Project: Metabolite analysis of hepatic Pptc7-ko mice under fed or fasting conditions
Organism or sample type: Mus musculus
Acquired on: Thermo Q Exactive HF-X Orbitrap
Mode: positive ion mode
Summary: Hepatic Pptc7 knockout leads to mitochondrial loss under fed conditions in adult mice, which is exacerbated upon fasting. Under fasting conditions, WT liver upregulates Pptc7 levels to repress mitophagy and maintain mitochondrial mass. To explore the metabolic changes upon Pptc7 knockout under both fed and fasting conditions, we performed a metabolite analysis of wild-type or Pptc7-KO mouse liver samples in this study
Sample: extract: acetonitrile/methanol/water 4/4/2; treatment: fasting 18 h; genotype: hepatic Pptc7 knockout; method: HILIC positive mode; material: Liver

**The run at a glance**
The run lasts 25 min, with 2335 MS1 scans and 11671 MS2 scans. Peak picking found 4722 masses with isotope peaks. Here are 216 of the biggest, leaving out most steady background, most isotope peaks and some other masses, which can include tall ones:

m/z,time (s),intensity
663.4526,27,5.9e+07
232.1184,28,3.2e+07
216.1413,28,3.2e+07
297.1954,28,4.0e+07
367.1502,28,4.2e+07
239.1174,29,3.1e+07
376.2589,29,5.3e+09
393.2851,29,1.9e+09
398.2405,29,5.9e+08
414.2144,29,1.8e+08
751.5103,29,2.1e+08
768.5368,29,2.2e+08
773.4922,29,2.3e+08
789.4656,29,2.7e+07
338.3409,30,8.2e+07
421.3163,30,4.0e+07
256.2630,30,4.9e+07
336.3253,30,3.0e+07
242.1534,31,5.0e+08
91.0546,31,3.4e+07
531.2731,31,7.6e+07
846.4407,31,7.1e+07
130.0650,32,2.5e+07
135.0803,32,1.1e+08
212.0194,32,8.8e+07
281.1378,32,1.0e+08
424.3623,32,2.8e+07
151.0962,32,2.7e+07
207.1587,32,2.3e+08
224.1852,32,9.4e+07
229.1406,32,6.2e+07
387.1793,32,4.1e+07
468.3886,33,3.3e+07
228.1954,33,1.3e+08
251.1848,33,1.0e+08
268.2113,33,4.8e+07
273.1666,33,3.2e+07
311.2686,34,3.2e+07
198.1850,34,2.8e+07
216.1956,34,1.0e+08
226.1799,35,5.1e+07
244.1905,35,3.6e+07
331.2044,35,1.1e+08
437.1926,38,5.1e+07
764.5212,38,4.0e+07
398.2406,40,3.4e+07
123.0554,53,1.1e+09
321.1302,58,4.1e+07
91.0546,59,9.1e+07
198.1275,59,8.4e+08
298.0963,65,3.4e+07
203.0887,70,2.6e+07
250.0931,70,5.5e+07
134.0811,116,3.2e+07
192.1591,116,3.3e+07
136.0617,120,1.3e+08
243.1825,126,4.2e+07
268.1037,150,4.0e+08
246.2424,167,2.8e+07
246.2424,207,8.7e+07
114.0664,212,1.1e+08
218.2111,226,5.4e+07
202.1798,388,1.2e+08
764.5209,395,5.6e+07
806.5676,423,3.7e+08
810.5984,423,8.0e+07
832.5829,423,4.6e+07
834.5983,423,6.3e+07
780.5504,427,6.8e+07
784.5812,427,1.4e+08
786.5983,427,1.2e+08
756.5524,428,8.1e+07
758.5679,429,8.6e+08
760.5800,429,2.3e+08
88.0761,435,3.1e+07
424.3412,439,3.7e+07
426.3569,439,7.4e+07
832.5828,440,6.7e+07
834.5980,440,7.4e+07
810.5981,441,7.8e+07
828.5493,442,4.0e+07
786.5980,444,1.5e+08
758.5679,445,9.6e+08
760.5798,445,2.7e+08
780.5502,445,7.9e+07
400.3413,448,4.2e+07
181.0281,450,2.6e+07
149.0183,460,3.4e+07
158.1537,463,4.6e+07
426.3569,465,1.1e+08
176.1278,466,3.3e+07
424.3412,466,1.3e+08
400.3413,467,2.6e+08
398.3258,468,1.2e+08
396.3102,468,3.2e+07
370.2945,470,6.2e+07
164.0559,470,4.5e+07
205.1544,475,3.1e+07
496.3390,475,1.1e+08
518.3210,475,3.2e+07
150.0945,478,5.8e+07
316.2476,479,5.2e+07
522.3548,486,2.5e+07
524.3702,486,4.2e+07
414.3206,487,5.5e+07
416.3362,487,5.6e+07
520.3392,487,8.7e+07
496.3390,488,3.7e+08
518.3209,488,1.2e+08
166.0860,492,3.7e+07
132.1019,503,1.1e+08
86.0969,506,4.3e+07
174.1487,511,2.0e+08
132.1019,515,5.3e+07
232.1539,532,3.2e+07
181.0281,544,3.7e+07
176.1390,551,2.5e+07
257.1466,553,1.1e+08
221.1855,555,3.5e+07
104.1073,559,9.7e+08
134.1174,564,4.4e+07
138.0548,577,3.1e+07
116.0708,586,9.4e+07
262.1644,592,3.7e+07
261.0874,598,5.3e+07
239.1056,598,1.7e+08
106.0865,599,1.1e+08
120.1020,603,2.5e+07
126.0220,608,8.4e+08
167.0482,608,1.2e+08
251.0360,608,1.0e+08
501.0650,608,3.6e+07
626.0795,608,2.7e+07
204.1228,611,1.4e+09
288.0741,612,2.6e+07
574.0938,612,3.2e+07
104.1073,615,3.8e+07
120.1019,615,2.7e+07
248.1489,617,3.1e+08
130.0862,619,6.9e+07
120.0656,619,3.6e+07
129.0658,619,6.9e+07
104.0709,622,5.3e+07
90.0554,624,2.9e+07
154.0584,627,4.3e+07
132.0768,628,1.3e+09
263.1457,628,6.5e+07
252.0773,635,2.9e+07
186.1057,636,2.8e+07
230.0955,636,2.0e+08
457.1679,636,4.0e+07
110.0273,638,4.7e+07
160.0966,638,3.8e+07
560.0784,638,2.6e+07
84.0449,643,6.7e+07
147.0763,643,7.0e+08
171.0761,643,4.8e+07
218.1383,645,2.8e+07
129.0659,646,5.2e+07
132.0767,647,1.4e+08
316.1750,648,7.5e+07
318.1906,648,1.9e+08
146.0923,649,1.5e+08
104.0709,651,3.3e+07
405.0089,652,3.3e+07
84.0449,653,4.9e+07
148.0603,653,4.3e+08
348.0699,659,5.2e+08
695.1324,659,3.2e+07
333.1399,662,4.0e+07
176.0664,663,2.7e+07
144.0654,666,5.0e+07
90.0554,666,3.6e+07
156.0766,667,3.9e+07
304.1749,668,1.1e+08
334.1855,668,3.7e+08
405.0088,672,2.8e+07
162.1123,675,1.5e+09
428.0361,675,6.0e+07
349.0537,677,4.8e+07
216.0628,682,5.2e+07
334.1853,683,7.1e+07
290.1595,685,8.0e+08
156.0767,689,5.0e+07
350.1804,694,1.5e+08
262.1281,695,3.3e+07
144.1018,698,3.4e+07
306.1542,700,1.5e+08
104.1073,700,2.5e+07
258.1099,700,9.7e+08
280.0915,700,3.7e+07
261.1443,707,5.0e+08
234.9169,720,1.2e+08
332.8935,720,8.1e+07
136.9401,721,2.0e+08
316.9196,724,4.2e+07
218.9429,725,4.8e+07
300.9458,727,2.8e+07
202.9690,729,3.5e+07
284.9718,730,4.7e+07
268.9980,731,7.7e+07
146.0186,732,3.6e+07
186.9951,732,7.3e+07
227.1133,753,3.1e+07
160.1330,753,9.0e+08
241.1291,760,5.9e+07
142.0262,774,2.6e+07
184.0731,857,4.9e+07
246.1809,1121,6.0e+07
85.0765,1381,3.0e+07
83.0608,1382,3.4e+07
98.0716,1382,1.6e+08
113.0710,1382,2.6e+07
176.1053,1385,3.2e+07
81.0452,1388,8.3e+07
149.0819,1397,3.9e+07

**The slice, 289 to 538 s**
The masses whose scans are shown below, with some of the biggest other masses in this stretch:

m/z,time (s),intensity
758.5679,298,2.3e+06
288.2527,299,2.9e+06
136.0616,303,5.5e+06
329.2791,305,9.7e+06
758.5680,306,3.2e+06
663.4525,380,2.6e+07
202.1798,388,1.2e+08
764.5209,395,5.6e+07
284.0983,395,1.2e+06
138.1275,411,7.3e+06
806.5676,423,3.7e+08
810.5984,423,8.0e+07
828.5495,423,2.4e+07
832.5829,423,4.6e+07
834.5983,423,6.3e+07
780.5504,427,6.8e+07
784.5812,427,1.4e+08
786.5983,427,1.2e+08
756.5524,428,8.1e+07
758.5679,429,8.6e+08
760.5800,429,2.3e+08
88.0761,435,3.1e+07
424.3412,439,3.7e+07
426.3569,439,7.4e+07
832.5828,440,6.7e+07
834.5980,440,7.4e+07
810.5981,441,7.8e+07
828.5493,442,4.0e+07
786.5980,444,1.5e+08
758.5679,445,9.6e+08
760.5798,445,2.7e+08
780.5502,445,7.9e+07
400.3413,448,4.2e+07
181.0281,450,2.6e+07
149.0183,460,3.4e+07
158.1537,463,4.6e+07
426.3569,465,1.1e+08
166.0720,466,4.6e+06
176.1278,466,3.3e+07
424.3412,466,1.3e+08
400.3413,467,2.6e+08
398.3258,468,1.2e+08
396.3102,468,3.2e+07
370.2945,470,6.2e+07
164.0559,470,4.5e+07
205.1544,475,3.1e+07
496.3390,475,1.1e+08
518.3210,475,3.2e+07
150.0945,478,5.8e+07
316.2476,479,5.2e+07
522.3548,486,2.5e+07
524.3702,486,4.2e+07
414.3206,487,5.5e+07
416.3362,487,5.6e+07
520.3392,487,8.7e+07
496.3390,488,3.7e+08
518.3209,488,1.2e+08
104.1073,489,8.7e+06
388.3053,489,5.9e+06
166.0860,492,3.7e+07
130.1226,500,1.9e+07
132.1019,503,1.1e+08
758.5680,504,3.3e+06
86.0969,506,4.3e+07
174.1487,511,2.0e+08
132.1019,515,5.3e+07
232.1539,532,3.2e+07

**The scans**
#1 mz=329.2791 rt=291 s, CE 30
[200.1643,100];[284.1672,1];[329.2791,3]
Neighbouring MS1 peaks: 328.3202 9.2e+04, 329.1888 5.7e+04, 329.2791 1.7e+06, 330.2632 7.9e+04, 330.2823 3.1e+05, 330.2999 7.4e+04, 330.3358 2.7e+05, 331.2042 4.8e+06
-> Composition C18H37N2O3+; not identified further. (p = 0.90).
Peak formulas, by exact mass:
329.2791 = C18H37N2O3+ precursor
200.1643 = C11H22NO2+ (loss of C7H15NO)

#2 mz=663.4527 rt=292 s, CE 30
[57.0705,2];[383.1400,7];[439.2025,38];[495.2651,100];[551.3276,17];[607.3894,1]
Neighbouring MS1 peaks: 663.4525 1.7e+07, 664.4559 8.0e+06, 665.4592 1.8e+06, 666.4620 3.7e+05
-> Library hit: Tris(2,4-di-tert-butylphenyl)phosphate; C42H63O4P; [M+H]+; CC(C)(C)c1ccc(OP(=O)(Oc2ccc(C(C)(C)C)cc2C(C)(C)C)Oc2ccc(C(C)(C)C)cc2C(C)(C)C)c(C(C)(C)C)c1. Belongs to Organic acids and derivatives / Organic phosphoric acids and derivatives.
Peak formulas, by exact mass:
551.3276 = C34H48O4P+ (loss of C8H16)
495.2651 = C30H40O4P+ (loss of C12H24)
439.2025 = C26H32O4P+
383.1400 = C22H24O4P+

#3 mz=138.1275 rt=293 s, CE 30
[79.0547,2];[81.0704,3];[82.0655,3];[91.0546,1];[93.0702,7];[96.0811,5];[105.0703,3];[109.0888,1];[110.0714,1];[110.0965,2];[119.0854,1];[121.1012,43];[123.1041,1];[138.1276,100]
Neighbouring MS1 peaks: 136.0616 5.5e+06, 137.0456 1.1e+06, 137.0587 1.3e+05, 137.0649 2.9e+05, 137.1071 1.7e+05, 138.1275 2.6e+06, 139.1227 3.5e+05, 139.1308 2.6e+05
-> Composition C9H16N+; not identified further. (p = 1.00).
Peak formulas, by exact mass:
138.1276 = C9H16N+ precursor
121.1012 = C9H13+ (loss of NH3)
110.0965 = C7H12N+ (loss of C2H4)
96.0811 = C6H10N+ (loss of C3H6)
93.0702 = C7H9+ (loss of C2H7N)
82.0655 = C5H8N+ (loss of C4H8)
81.0704 = C6H9+ (loss of C3H7N)

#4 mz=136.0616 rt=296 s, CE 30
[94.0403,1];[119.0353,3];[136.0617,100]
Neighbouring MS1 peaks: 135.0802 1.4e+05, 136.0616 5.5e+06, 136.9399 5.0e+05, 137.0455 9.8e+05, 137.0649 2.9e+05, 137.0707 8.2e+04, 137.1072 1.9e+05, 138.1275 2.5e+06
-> Composition C5H6N5+; not identified further. May be an in-source fragment. (p = 1.00).
Peak formulas, by exact mass:
136.0617 = C5H6N5+ precursor
119.0353 = C5H3N4+ (loss of NH3)
94.0403 = C4H4N3+ (loss of CH2N2)

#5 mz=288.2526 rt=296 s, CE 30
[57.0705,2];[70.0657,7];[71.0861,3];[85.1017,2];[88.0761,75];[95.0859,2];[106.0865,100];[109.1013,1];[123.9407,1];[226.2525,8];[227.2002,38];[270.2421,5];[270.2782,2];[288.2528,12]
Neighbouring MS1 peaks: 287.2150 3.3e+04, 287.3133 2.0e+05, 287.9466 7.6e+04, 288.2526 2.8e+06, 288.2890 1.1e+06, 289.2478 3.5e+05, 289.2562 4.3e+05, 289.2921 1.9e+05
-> [M+H]+, C16H33NO3, CCCCCCCCCCCC(=O)N(CCO)CCO, Lauryl diethanolamide [level 2] The spectrum does not place double bonds or branches. (Fatty Acyls).
Peak formulas, by exact mass:
288.2528 = C16H34NO3+ precursor
270.2421 = C16H32NO2+ (loss of H2O)
227.2002 = C14H27O2+ (loss of C2H7NO)
109.1013 = C8H13+
106.0865 = C4H12NO2+ (loss of C12H22O)
95.0859 = C7H11+
88.0761 = C4H10NO+
85.1017 = C6H13+
71.0861 = C5H11+
70.0657 = C4H8N+

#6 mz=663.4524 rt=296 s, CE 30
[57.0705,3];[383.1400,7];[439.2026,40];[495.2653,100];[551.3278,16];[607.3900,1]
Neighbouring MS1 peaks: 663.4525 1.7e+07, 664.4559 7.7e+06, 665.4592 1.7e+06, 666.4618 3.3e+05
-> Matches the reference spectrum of Tris(2,4-di-tert-butylphenyl)phosphate. Formula C42H63O4P, ion [M+H]+, structure CC(C)(C)c1ccc(OP(=O)(Oc2ccc(C(C)(C)C)cc2C(C)(C)C)Oc2ccc(C(C)(C)C)cc2C(C)(C)C)c(C(C)(C)C)c1. Compound class: Organic acids and derivatives / Organic phosphoric acids and derivatives.
Peak formulas, by exact mass:
607.3900 = C38H56O4P+ (loss of C4H8)
551.3278 = C34H48O4P+ (loss of C8H16)
495.2653 = C30H40O4P+ (loss of C12H24)
439.2026 = C26H32O4P+
383.1400 = C22H24O4P+

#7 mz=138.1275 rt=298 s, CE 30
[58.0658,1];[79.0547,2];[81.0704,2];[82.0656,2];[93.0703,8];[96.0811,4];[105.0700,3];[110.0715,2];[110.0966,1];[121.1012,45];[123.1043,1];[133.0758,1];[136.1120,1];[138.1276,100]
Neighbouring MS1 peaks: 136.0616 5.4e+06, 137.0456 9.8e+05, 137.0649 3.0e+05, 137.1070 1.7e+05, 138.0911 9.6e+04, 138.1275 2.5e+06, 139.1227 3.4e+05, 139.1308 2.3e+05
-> Composition C9H16N+; not identified further. (p = 1.00).
Peak formulas, by exact mass:
138.1276 = C9H16N+ precursor
121.1012 = C9H13+ (loss of NH3)
96.0811 = C6H10N+ (loss of C3H6)
93.0703 = C7H9+ (loss of C2H7N)
82.0656 = C5H8N+ (loss of C4H8)
81.0704 = C6H9+ (loss of C3H7N)
79.0547 = C6H7+ (loss of C3H9N)

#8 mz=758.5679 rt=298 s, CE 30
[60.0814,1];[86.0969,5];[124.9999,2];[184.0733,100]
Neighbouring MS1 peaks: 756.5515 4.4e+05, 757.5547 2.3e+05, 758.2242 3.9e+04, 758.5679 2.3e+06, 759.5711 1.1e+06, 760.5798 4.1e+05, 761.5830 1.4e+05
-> [M+H]+ of PC 34:2, C42H80NO8P. (p = 0.99).
Peak formulas, by exact mass:
184.0733 = C5H15NO4P+
86.0969 = C5H12N+

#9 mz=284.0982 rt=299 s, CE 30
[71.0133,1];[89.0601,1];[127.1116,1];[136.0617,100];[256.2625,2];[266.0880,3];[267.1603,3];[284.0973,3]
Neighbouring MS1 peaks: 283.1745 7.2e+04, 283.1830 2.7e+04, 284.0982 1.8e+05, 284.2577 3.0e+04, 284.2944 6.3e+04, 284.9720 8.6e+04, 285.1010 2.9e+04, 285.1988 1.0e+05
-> Ion C10H14N5O5+, likely [M+H]+ of C10H13N5O5; structure open. (p = 0.99). Likely class: Purine nucleosides.
Peak formulas, by exact mass:
284.0973 = C10H14N5O5+ precursor
136.0617 = C5H6N5+ (loss of C5H8O5)

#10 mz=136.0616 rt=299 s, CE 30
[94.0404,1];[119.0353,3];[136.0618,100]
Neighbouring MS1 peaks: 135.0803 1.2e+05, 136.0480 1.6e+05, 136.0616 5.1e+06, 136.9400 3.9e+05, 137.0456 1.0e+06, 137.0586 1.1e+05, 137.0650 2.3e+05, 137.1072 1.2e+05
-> Composition C5H6N5+; not identified further. May be an in-source fragment. (p = 1.00).
Peak formulas, by exact mass:
136.0618 = C5H6N5+ precursor
119.0353 = C5H3N4+ (loss of NH3)
94.0404 = C4H4N3+ (loss of CH2N2)

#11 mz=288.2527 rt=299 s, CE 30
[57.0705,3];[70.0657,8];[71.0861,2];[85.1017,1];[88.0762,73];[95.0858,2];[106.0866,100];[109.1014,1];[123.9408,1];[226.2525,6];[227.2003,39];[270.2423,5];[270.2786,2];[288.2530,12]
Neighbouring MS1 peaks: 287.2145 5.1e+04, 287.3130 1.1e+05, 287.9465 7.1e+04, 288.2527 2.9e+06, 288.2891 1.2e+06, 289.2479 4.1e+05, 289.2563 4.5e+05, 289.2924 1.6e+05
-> C16H33NO3, seen as [M+H]+. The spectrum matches Lauryl diethanolamide, C(CCCC)CCCCCCC(=O)N(CCO)CCO (MSI level 2). The spectrum does not place double bonds or branches. Class: Lipids and lipid-like molecules / Fatty Acyls.
Peak formulas, by exact mass:
288.2530 = C16H34NO3+ precursor
270.2423 = C16H32NO2+ (loss of H2O)
227.2003 = C14H27O2+ (loss of C2H7NO)
109.1014 = C8H13+
106.0866 = C4H12NO2+ (loss of C12H22O)
95.0858 = C7H11+
88.0762 = C4H10NO+
85.1017 = C6H13+
71.0861 = C5H11+
70.0657 = C4H8N+

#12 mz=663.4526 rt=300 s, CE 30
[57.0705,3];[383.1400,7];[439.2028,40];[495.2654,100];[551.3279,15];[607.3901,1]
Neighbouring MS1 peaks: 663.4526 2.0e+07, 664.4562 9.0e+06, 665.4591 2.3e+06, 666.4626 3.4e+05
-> Level 2: Tris(2,4-di-tert-butylphenyl)phosphate | C42H63O4P | [M+H]+ | CC(C)(C)c1ccc(OP(=O)(Oc2ccc(C(C)(C)C)cc2C(C)(C)C)Oc2ccc(C(C)(C)C)cc2C(C)(C)C)c(C(C)(C)C)c1. Belongs to Organic acids and derivatives > Organic phosphoric acids and derivatives.
Peak formulas, by exact mass:
607.3901 = C38H56O4P+ (loss of C4H8)
551.3279 = C34H48O4P+ (loss of C8H16)
495.2654 = C30H40O4P+ (loss of C12H24)
439.2028 = C26H32O4P+
383.1400 = C22H24O4P+

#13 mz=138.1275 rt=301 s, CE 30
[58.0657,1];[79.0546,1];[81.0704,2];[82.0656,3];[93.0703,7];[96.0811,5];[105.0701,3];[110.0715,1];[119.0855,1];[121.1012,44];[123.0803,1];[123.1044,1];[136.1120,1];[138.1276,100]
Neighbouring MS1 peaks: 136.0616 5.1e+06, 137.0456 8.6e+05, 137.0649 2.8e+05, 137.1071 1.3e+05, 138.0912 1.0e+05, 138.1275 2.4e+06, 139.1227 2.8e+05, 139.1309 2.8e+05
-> Composition C9H16N+; not identified further. (p = 1.00).
Peak formulas, by exact mass:
138.1276 = C9H16N+ precursor
121.1012 = C9H13+ (loss of NH3)
96.0811 = C6H10N+ (loss of C3H6)
93.0703 = C7H9+ (loss of C2H7N)
82.0656 = C5H8N+ (loss of C4H8)
81.0704 = C6H9+ (loss of C3H7N)

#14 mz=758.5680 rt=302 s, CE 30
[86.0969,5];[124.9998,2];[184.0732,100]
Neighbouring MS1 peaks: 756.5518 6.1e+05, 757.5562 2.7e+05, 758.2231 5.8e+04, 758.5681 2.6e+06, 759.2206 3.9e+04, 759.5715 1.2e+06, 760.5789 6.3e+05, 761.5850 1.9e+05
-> [M+H]+ of PC 34:2, C42H80NO8P. (p = 0.99).
Peak formulas, by exact mass:
184.0732 = C5H15NO4P+
86.0969 = C5H12N+

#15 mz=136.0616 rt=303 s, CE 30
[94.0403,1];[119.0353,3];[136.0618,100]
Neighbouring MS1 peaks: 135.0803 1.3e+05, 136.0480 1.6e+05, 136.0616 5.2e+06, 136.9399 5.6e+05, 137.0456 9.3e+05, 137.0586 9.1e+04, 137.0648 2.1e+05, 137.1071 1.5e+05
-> Composition C5H6N5+; not identified further. May be an in-source fragment. (p = 1.00).
Peak formulas, by exact mass:
136.0618 = C5H6N5+ precursor
119.0353 = C5H3N4+ (loss of NH3)
94.0403 = C4H4N3+ (loss of CH2N2)

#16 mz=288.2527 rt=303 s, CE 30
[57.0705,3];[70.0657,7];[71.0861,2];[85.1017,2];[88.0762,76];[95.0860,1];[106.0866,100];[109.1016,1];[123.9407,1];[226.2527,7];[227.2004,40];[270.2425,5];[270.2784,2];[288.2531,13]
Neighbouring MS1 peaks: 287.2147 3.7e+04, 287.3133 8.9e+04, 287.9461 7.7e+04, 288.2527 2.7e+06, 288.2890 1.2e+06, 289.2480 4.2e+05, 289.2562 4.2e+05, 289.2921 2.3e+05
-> Putatively Lauryl diethanolamide (C16H33NO3, [M+H]+): CCCCCCCCCCCC(=O)N(CCO)CCO The spectrum does not place double bonds or branches. (Fatty Acyls).
Peak formulas, by exact mass:
288.2531 = C16H34NO3+ precursor
270.2425 = C16H32NO2+ (loss of H2O)
227.2004 = C14H27O2+ (loss of C2H7NO)
109.1016 = C8H13+
106.0866 = C4H12NO2+ (loss of C12H22O)
95.0860 = C7H11+
88.0762 = C4H10NO+
85.1017 = C6H13+
71.0861 = C5H11+
70.0657 = C4H8N+

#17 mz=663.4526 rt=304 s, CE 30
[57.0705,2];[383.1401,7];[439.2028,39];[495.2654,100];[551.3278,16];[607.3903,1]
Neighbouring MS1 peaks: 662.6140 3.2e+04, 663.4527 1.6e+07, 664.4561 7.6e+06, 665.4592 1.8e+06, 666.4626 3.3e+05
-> Neutral formula C42H63O4P ([M+H]+); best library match Tris(2,4-di-tert-butylphenyl)phosphate, SMILES CC(C)(C)c1ccc(OP(=O)(Oc2ccc(C(C)(C)C)cc2C(C)(C)C)Oc2ccc(C(C)(C)C)cc2C(C)(C)C)c(C(C)(C)C)c1. Compound class: Organic acids and derivatives > Organic phosphoric acids and derivatives.
Peak formulas, by exact mass:
607.3903 = C38H56O4P+ (loss of C4H8)
551.3278 = C34H48O4P+ (loss of C8H16)
495.2654 = C30H40O4P+ (loss of C12H24)
439.2028 = C26H32O4P+
383.1401 = C22H24O4P+

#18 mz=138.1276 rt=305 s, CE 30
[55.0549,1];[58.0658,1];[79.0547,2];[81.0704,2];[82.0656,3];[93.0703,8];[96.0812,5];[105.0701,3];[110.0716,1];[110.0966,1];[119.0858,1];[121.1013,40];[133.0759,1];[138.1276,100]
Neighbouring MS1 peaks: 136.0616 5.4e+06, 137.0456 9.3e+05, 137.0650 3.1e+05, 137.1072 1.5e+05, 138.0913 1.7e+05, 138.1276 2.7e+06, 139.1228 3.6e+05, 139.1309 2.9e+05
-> Composition C9H16N+; not identified further. (p = 1.00).
Peak formulas, by exact mass:
138.1276 = C9H16N+ precursor
121.1013 = C9H13+ (loss of NH3)
96.0812 = C6H10N+ (loss of C3H6)
93.0703 = C7H9+ (loss of C2H7N)
82.0656 = C5H8N+ (loss of C4H8)
81.0704 = C6H9+ (loss of C3H7N)
79.0547 = C6H7+ (loss of C3H9N)

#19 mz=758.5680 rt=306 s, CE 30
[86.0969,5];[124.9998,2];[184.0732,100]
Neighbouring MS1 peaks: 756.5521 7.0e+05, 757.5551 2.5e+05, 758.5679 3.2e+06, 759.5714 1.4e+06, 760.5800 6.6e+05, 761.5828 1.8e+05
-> [M+H]+ of PC 34:2, C42H80NO8P. (p = 0.99).
Peak formulas, by exact mass:
184.0732 = C5H15NO4P+
86.0969 = C5H12N+

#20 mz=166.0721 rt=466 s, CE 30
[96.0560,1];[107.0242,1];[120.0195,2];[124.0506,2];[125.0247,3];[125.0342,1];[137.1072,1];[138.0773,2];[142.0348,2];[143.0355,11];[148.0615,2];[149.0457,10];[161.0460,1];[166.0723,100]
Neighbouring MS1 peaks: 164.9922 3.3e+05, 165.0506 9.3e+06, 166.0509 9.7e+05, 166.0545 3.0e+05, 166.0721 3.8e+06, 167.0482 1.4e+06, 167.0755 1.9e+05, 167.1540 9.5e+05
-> Ion C6H8N5O+, likely [M+H]+ of C6H7N5O; structure open. (p = 0.82).
Candidates for C6H7N5O [M+H]+, with the chance of each:
7-MeG, Cn1cnc2nc(N)nc(O)c21: 23%
9-Methylguanine, Cn1cnc2c(O)nc(N)nc21: 14%
something else: 63%
Peak formulas, by exact mass:
166.0723 = C6H8N5O+ precursor
149.0457 = C6H5N4O+ (loss of NH3)
148.0615 = C6H6N5+ (loss of H2O)
138.0773 = C5H8N5+ (loss of CO)
124.0506 = C5H6N3O+ (loss of CH2N2)
107.0242 = C5H3N2O+ (loss of CH5N3)
96.0560 = C4H6N3+ (loss of C2H2N2O)

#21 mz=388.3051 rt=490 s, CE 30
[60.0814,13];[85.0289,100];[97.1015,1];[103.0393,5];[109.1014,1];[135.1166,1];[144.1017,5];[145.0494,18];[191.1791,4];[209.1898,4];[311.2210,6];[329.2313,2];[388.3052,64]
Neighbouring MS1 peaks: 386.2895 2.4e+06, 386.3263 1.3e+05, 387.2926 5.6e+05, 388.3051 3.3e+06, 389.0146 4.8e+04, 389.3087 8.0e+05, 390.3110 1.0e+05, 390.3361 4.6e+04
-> acylcarnitine; CAR 14:0;O; C21H41NO5; [M+H]+. Only the carbons, unsaturation and extra oxygens of the chain are known.
Peak formulas, by exact mass:
388.3052 = C21H42NO5+ precursor
311.2210 = C18H31O4+
209.1898 = C14H25O+ (loss of C7H17NO4)
145.0494 = C6H9O4+
144.1017 = C7H14NO2+
103.0393 = C4H7O3+
85.0289 = C4H5O2+
60.0814 = C3H10N+

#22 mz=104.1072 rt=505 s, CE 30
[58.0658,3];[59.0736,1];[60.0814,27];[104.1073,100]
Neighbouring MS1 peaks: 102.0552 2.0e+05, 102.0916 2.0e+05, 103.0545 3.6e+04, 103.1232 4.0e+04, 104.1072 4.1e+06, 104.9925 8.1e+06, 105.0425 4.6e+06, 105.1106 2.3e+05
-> [M]+ of C5H14NO: Choline, C[N+](C)(C)CCO. (p = 0.93). Likely class: Organonitrogen compounds.
Candidates for C5H14NO [M]+, with the chance of each:
Choline, C[N+](C)(C)CCO: 93%
something else: 7%
Peak formulas, by exact mass:
104.1073 = C5H14NO+ precursor
60.0814 = C3H10N+ protonated trimethylamine
58.0658 = C3H8N+ dimethyliminium

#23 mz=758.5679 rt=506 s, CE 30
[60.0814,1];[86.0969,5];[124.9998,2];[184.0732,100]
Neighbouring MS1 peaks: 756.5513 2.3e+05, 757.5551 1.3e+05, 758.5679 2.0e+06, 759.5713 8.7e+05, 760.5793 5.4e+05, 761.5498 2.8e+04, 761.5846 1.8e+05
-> [M+H]+ of PC 34:2, C42H80NO8P. (p = 0.99).
Peak formulas, by exact mass:
184.0732 = C5H15NO4P+
86.0969 = C5H12N+

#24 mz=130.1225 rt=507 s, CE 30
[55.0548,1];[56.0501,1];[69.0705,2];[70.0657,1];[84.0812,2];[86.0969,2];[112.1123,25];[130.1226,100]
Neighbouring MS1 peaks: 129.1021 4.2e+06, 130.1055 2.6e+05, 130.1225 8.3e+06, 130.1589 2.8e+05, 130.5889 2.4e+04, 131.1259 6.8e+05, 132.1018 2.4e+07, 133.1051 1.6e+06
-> Composition C7H16NO+; not identified further. (p = 1.00). Likely class: Piperidines. May be an in-source fragment.
Peak formulas, by exact mass:
130.1226 = C7H16NO+ precursor
112.1123 = C7H14N+ (loss of H2O)
86.0969 = C5H12N+ (loss of C2H4O)
84.0812 = C5H10N+ (loss of C2H6O)
69.0705 = C5H9+ (loss of C2H7NO)
56.0501 = C3H6N+ (loss of C4H10O)

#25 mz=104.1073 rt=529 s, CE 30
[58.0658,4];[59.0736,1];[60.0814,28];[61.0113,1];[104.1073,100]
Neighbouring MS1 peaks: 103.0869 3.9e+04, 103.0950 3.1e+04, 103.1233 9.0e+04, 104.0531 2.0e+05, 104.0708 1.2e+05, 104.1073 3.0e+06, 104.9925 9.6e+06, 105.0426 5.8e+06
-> [M]+ of C5H14NO: Choline, C[N+](C)(C)CCO. (p = 0.93). Likely class: Organonitrogen compounds.
Candidates for C5H14NO [M]+, with the chance of each:
Choline, C[N+](C)(C)CCO: 93%
something else: 7%
Peak formulas, by exact mass:
104.1073 = C5H14NO+ precursor
60.0814 = C3H10N+ protonated trimethylamine
58.0658 = C3H8N+ dimethyliminium

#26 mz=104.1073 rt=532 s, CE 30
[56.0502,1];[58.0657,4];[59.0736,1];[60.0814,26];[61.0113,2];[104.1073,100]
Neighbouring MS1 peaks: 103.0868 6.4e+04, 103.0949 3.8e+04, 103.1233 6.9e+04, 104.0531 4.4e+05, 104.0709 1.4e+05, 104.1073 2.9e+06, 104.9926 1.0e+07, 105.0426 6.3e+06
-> [M]+ of C5H14NO: Choline, C[N+](C)(C)CCO. (p = 0.93). Likely class: Organonitrogen compounds.
Candidates for C5H14NO [M]+, with the chance of each:
Choline, C[N+](C)(C)CCO: 93%
something else: 7%
Peak formulas, by exact mass:
104.1073 = C5H14NO+ precursor
60.0814 = C3H10N+ protonated trimethylamine
58.0657 = C3H8N+ dimethyliminium

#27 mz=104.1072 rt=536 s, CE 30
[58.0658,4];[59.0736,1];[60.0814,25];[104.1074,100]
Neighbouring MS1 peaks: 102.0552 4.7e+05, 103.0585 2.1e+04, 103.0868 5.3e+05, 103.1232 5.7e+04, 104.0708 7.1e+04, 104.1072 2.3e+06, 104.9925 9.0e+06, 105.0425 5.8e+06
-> [M]+ of C5H14NO: Choline, C[N+](C)(C)CCO. (p = 0.93). Likely class: Organonitrogen compounds.
Candidates for C5H14NO [M]+, with the chance of each:
Choline, C[N+](C)(C)CCO: 93%
something else: 7%
Peak formulas, by exact mass:
104.1074 = C5H14NO+ precursor
60.0814 = C3H10N+ protonated trimethylamine
58.0658 = C3H8N+ dimethyliminium

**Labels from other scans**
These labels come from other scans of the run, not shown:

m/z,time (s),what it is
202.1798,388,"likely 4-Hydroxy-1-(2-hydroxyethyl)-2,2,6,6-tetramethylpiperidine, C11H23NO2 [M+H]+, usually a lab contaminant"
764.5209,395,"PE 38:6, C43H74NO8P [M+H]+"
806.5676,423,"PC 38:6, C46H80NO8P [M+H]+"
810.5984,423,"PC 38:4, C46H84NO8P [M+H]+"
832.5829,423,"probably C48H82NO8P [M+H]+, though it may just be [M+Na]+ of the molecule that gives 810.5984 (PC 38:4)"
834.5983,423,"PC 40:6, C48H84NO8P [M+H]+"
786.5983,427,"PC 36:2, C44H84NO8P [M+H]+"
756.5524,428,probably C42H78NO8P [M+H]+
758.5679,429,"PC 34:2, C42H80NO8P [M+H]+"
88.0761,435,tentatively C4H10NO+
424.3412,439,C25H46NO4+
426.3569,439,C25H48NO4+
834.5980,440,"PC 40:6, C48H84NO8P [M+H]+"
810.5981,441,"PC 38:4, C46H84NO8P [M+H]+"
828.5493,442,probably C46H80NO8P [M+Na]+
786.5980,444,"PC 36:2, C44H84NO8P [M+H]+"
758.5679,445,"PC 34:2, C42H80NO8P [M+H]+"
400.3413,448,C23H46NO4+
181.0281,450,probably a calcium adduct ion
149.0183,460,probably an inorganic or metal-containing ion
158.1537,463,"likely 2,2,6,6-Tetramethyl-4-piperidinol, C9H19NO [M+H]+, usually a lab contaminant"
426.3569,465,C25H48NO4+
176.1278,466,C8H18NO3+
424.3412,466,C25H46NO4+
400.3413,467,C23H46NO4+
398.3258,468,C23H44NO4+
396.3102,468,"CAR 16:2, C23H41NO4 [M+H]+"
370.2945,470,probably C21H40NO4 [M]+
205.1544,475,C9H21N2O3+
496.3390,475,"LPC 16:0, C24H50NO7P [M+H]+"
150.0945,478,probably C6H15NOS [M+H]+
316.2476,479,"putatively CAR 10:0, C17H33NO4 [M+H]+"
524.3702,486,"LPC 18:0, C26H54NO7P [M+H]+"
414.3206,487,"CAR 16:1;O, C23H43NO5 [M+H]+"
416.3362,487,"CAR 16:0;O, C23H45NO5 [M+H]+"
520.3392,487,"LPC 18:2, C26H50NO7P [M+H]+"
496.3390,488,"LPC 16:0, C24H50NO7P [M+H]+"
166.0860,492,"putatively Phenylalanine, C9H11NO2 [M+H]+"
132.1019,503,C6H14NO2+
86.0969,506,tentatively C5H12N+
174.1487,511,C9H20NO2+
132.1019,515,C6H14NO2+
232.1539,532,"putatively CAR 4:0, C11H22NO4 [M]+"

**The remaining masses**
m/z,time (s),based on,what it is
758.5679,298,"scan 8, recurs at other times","PC 34:2, C42H80NO8P [M+H]+ (perhaps background, or a peak's tail)"
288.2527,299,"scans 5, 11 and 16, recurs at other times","putatively Lauryl diethanolamide or an isomer, C16H33NO3 [M+H]+, usually a lab contaminant (perhaps background, or a peak's tail)"
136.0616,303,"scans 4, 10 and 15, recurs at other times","C5H6N5+ (perhaps background, or a peak's tail)"
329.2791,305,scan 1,C18H37N2O3+
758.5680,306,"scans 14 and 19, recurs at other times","PC 34:2, C42H80NO8P [M+H]+ (perhaps background, or a peak's tail)"
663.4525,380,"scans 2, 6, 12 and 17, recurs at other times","putatively Tris(2,4-di-tert-butylphenyl)phosphate, C42H63O4P [M+H]+, usually a lab contaminant (perhaps background, or a peak's tail)"
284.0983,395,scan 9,probably C10H13N5O5 [M+H]+
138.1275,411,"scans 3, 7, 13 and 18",C9H16N+
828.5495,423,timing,probably [M+Na]+ of the molecule that gives 806.5676 (PC 38:6)
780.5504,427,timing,probably [M+Na]+ of the molecule that gives 758.5679 (PC 34:2)
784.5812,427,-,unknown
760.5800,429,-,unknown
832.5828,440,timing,probably [M+Na]+ of the molecule that gives 810.5981 (PC 38:4)
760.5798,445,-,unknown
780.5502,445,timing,probably [M+Na]+ of the molecule that gives 758.5679 (PC 34:2)
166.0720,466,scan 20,probably C6H7N5O [M+H]+
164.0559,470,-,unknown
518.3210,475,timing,probably [M+Na]+ of the molecule that gives 496.3390 (LPC 16:0)
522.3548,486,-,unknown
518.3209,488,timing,probably [M+Na]+ of the molecule that gives 496.3390 (LPC 16:0)
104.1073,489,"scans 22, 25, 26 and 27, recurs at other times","Choline, C5H14NO [M]+ (perhaps background, or a peak's tail)"
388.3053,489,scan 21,"CAR 14:0;O, C21H41NO5 [M+H]+"
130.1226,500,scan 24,C7H16NO+
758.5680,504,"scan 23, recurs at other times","PC 34:2, C42H80NO8P [M+H]+ (perhaps background, or a peak's tail)"

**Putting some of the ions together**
- At 423 s, 2 masses probably come from one molecule, PC 38:6 (C46H80NO8P): 806.5676 [M+H]+ and 828.5495 [M+Na]+.
- At 429 s, 2 masses probably come from one molecule, PC 34:2 (C42H80NO8P): 758.5679 [M+H]+ and 780.5504 [M+Na]+.
- At 441 s, 2 masses probably come from one molecule, PC 38:4 (C46H84NO8P): 810.5981 [M+H]+ and 832.5828 [M+Na]+.
- At 445 s, 2 masses probably come from one molecule, PC 34:2 (C42H80NO8P): 758.5679 [M+H]+ and 780.5502 [M+Na]+.
- At 475 s, 2 masses probably come from one molecule, LPC 16:0 (C24H50NO7P): 496.3390 [M+H]+ and 518.3210 [M+Na]+.
- At 488 s, 2 masses probably come from one molecule, LPC 16:0 (C24H50NO7P): 496.3390 [M+H]+ and 518.3209 [M+Na]+.